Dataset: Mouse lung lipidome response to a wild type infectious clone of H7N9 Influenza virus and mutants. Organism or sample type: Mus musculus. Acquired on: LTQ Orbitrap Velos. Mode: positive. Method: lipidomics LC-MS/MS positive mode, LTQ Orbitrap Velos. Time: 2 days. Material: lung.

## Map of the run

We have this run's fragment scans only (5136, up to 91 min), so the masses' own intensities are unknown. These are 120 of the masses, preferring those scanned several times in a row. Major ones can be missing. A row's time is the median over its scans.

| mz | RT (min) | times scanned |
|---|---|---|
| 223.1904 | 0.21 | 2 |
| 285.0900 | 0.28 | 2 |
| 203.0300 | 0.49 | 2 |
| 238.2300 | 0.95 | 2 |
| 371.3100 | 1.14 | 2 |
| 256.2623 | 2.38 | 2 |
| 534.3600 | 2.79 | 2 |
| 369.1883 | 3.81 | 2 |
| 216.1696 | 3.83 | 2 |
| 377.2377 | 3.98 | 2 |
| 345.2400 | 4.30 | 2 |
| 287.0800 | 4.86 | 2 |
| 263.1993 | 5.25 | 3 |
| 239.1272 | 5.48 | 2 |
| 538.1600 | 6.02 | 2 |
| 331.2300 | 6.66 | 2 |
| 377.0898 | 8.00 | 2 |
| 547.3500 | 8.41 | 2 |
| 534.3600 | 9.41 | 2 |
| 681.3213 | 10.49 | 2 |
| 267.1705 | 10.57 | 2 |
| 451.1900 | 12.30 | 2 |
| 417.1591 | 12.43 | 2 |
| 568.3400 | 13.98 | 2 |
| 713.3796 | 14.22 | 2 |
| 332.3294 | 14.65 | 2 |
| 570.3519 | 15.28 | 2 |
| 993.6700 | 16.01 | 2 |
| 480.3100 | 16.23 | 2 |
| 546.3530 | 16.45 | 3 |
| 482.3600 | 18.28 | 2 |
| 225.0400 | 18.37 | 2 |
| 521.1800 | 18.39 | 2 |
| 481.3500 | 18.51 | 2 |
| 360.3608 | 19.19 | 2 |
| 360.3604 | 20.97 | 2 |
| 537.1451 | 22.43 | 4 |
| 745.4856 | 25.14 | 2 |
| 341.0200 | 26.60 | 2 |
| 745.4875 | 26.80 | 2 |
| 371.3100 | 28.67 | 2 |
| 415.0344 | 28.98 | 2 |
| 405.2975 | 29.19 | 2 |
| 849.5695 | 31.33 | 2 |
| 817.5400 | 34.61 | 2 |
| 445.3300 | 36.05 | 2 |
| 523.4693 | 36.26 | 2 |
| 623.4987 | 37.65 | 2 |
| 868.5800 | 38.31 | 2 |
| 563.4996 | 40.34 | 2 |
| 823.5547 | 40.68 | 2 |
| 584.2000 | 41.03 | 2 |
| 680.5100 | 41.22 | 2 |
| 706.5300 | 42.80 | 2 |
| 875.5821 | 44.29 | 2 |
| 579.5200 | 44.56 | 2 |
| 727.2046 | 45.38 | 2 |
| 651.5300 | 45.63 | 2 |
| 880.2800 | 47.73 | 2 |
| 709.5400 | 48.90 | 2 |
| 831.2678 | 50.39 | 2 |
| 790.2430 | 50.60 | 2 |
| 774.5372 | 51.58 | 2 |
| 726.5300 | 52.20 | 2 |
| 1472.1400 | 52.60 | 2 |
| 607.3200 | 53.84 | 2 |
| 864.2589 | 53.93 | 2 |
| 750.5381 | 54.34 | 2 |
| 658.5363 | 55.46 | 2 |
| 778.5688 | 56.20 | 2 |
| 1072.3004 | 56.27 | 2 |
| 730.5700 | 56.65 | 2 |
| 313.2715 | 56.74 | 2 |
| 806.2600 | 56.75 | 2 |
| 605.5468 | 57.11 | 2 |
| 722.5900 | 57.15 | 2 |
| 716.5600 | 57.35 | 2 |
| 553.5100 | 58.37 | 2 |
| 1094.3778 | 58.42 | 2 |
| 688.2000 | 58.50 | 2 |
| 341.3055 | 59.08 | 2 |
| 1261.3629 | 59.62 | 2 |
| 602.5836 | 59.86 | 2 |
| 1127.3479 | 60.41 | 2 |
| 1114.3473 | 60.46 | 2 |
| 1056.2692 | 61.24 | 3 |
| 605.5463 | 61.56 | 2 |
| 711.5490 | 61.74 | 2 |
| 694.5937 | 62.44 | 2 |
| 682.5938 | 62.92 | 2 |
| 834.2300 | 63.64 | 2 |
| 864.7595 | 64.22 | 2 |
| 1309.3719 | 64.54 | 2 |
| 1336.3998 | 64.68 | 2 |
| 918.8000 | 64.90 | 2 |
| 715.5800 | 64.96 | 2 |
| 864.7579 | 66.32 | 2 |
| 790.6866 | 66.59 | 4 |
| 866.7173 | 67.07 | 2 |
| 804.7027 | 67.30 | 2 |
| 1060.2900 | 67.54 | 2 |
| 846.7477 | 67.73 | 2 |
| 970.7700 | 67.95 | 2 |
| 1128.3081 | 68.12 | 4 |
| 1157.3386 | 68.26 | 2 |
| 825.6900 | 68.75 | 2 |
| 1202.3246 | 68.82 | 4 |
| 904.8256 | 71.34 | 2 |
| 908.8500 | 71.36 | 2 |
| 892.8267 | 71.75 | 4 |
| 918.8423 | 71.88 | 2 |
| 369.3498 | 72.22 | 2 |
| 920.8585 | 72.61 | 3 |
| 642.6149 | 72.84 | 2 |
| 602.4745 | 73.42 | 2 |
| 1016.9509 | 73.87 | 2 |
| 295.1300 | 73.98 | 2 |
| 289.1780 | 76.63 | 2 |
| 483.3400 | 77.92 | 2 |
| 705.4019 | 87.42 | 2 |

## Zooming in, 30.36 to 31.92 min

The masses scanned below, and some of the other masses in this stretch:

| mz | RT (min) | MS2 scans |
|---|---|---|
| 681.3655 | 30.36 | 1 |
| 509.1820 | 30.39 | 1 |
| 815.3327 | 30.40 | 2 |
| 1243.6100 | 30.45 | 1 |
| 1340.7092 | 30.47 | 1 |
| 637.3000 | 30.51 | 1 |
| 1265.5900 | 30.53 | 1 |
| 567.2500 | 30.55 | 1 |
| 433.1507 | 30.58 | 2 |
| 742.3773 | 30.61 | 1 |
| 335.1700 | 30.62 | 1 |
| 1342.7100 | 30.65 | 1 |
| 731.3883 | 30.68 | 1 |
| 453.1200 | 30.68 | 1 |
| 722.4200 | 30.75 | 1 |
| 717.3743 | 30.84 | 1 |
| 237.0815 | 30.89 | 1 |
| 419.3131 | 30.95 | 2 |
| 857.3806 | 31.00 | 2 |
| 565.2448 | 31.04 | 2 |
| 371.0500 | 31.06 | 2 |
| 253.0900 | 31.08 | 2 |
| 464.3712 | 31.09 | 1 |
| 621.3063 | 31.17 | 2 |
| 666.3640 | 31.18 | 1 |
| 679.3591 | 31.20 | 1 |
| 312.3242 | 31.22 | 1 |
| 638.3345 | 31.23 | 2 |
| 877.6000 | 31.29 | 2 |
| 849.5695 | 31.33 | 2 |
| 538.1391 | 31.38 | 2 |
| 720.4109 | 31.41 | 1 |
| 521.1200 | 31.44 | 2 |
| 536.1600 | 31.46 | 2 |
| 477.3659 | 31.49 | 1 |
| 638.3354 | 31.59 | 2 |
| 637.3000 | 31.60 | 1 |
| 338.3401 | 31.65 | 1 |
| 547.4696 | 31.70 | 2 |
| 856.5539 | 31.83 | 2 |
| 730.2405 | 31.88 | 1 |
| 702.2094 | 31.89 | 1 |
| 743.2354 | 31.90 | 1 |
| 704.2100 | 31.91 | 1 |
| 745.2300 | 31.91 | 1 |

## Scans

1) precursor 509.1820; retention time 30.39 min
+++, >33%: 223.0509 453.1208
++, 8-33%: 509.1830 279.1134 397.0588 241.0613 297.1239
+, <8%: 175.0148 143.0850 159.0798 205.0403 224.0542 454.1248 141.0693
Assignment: Likely metal adduct ion. (p = 0.66)

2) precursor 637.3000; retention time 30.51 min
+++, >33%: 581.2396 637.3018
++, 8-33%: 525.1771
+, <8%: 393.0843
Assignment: Mass differences fit C4H8 to 581.2396. Tentative formulas, best first: C33H49O10S+ 0.58; C29H49O15+ 0.11. The first would be C33H48O10S as [M+H]+. Assuming C33H49O10S+: assigned product ions: 581.2396 C29H41O10S+, 525.1771 C25H33O10S+, 393.0843 C15H21O10S+.

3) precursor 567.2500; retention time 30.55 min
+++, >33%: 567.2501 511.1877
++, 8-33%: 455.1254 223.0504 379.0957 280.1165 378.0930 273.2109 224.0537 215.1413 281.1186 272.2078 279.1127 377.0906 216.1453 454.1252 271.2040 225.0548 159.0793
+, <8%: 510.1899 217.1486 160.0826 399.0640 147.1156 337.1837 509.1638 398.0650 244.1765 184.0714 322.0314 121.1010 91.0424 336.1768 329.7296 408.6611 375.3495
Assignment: Mass differences fit C4H8 to 511.1877. Small ions: 147.1156 C11H15+, 121.1010 C9H13+.

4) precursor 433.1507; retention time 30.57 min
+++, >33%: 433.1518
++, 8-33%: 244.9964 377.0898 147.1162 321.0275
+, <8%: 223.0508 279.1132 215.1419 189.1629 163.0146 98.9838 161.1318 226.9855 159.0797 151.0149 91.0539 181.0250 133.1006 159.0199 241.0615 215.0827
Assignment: Mass differences fit C4H8 to 377.0898. Small ions: 161.1318 C12H17+, 147.1162 C11H15+. Tentative formulas, best first: C19H31O7P2+ 0.25.

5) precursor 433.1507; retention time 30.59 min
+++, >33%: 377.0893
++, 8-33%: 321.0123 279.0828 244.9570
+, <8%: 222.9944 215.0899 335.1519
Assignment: Mass differences fit C4H8 to 377.0893. Tentative formulas, best first: C20H25N4O5S+ 0.19.

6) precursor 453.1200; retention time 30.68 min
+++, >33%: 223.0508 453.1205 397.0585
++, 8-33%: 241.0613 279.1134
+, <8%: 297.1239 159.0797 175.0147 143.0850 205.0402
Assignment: Mass differences fit C4H8 to 397.0585. Tentative formulas, best first: C21H27O7P2+ 0.37.

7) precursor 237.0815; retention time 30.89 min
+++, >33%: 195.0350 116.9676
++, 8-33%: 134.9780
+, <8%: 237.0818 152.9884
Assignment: Likely inorganic or metal-containing ion. (p = 0.93)

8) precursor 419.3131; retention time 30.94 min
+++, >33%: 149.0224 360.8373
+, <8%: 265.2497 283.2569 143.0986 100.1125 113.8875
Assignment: Likely formula C26H42O4 ([M+H]+, ion C26H43O4+). (p = 0.84). Class: Benzene and substituted derivatives.
Peaks: 149.0224 C8H5O3+
Chance of each structure for C26H42O4 [M+H]+: Diisononyl phthalate, CC(C)CCCCCCOC(=O)c1ccccc1C(=O)OCCCCCCC(C)C 0.18; Octyl decyl phthalate, CCCCCCCCCCOC(=O)c1ccccc1C(=O)OCCCCCCCC 0.05; 2-O-(5-methylhexyl) 1-O-undecyl benzene-1,2-dicarboxylate, CCCCCCCCCCCOC(=O)c1ccccc1C(=O)OCCCCC(C)C 0.04; Dinonyl phthalate, CCCCCCCCCOC(=O)c1ccccc1C(=O)OCCCCCCCCC 0.03; 1-O-dodecyl 2-O-(4-methylpentyl) benzene-1,2-dicarboxylate, CCCCCCCCCCCCOC(=O)c1ccccc1C(=O)OCCCC(C)C 0.03; none of these 0.67

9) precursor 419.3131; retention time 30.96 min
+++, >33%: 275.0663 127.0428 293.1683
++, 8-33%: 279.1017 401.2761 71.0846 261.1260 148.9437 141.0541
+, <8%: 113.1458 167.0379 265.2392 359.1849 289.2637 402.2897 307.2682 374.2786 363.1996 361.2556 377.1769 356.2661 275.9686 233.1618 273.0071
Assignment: Ion formula probably C26H43O4+. A better scan would help confirm this. Much of the strong signal is not assigned to this ion.

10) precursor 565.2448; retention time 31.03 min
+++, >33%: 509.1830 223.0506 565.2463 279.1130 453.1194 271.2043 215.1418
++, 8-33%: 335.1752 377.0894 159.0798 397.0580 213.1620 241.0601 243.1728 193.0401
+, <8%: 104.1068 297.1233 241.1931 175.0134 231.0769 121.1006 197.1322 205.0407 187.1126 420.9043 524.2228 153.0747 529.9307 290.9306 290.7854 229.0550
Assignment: Ion formula probably C29H43O7P2+. (p = 0.58).
Peaks: 565.2463 precursor; 509.1830 C25H35O7P2+ loss of C4H8; 453.1194 C21H27O7P2+; 397.0580 C17H19O7P2+; 377.0894 C15H23O7P2+; 335.1752 C19H28O3P+; 297.1233 C15H22O4P+; 279.1130 C15H20O3P+; 271.2043 C19H27O+; 243.1728 C17H23O+; 241.1931 C18H25+; 231.0769 C10H16O4P+; 223.0506 C11H12O3P+; 215.1418 C15H19O+; 213.1620 C16H21+; 159.0798 C11H11O+

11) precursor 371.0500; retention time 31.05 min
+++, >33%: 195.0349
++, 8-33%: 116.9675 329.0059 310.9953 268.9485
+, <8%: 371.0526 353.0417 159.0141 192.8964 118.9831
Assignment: Likely metal adduct ion. A better scan would help confirm this. (p = 0.67)

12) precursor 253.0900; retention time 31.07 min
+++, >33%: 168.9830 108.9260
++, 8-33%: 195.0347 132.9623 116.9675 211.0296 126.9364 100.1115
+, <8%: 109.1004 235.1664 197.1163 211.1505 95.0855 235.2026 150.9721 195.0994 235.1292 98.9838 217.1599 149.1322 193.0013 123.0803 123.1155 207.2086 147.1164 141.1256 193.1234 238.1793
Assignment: Small ions: 109.1004 C8H13+, 95.0855 C7H11+.

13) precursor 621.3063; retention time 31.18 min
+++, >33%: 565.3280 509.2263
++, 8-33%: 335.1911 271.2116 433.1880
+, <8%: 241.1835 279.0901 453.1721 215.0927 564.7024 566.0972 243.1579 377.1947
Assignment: Ion formula C33H51O7P2+; adduct and structure open. A better scan would help confirm this.

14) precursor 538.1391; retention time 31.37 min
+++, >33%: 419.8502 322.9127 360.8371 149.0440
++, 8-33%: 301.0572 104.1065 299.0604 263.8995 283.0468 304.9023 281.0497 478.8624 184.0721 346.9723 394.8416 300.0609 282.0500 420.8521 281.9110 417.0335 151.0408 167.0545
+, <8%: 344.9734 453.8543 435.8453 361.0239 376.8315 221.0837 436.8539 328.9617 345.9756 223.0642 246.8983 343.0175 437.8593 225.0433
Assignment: Small ions: 149.0440 C5H9O5+, 104.1065 C5H14NO+.

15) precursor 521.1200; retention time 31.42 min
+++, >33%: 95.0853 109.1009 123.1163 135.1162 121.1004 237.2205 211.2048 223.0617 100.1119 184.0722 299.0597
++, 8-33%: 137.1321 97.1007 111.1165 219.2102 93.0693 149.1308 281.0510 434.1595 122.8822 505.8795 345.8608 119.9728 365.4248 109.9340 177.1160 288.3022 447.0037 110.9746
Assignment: Small ions: 137.1321 C10H17+, 135.1162 C10H15+, 123.1163 C9H15+, 121.1004 C9H13+, 111.1165 C8H15+, 109.1009 C8H13+, 100.1119 C6H14N+, 97.1007 C7H13+, 95.0853 C7H11+, 93.0693 C7H9+.

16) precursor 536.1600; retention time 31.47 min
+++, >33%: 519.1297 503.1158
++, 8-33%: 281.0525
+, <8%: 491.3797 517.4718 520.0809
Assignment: Likely siloxane background ion. A better scan would help confirm this. (p = 0.93)

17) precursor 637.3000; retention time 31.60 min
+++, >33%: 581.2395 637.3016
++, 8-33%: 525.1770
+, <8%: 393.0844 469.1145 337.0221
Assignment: Mass differences fit C4H8 to 581.2395. Tentative formulas, best first: C33H49O10S+ 0.56; C27H50NaO15+ 0.43. The first would be C33H48O10S as [M+H]+. Assuming C33H49O10S+: fragment formulas: 581.2395 C29H41O10S+, 525.1770 C25H33O10S+, 393.0844 C15H21O10S+.

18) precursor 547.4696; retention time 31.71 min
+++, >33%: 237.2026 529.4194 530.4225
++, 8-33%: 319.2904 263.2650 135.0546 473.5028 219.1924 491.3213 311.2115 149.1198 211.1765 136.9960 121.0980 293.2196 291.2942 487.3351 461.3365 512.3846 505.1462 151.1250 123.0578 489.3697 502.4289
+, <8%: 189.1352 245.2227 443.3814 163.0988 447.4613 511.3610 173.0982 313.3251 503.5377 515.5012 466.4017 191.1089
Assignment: Ion formula C35H63O4+; adduct and structure open. A better scan would help confirm this. Much of the strong signal is not assigned to this ion.

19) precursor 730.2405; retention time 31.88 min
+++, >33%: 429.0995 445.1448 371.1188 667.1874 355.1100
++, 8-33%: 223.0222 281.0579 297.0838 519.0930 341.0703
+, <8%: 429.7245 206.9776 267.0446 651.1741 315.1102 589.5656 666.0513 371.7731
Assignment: Tentative formulas, best first: C34H40N3O15+ 0.20.

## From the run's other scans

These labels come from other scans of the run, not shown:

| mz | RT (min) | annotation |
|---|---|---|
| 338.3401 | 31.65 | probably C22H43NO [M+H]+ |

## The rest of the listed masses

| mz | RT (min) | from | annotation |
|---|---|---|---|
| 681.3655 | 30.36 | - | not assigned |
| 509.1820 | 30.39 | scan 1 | probably a metal adduct ion |
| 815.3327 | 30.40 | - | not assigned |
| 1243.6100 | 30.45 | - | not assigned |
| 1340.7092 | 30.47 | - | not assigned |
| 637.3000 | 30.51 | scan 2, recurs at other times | not assigned (perhaps background, or a peak's tail) |
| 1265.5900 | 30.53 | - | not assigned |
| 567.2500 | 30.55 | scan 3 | not assigned |
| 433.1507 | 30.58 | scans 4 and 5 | not assigned |
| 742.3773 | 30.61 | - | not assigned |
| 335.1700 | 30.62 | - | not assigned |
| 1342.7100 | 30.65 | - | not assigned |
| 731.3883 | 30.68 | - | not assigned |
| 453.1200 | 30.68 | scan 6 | not assigned |
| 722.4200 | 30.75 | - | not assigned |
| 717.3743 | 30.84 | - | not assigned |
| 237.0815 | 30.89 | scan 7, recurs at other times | probably an inorganic or metal-containing ion (perhaps background, or a peak's tail) |
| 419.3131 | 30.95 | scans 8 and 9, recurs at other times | probably C26H42O4 [M+H]+ (perhaps background, or a peak's tail) |
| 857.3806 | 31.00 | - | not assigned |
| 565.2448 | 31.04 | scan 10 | tentatively C29H43O7P2+ |
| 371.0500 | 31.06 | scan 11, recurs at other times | probably a metal adduct ion (perhaps background, or a peak's tail) |
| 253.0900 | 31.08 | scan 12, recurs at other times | not assigned (perhaps background, or a peak's tail) |
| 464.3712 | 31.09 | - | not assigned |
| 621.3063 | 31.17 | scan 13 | probably C33H51O7P2+ |
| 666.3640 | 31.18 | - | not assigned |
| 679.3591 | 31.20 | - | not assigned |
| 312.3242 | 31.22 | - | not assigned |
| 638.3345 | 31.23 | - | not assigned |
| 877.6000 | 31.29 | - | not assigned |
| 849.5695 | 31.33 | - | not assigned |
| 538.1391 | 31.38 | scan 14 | not assigned |
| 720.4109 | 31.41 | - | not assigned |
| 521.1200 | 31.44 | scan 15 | not assigned |
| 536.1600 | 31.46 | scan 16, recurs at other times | probably a siloxane background ion (perhaps background, or a peak's tail) |
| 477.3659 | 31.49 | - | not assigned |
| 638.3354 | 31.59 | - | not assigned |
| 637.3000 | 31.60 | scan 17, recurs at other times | not assigned (perhaps background, or a peak's tail) |
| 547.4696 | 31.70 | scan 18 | probably C35H63O4+ (the spectrum may be mixed) |
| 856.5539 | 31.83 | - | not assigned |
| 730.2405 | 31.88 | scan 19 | not assigned |
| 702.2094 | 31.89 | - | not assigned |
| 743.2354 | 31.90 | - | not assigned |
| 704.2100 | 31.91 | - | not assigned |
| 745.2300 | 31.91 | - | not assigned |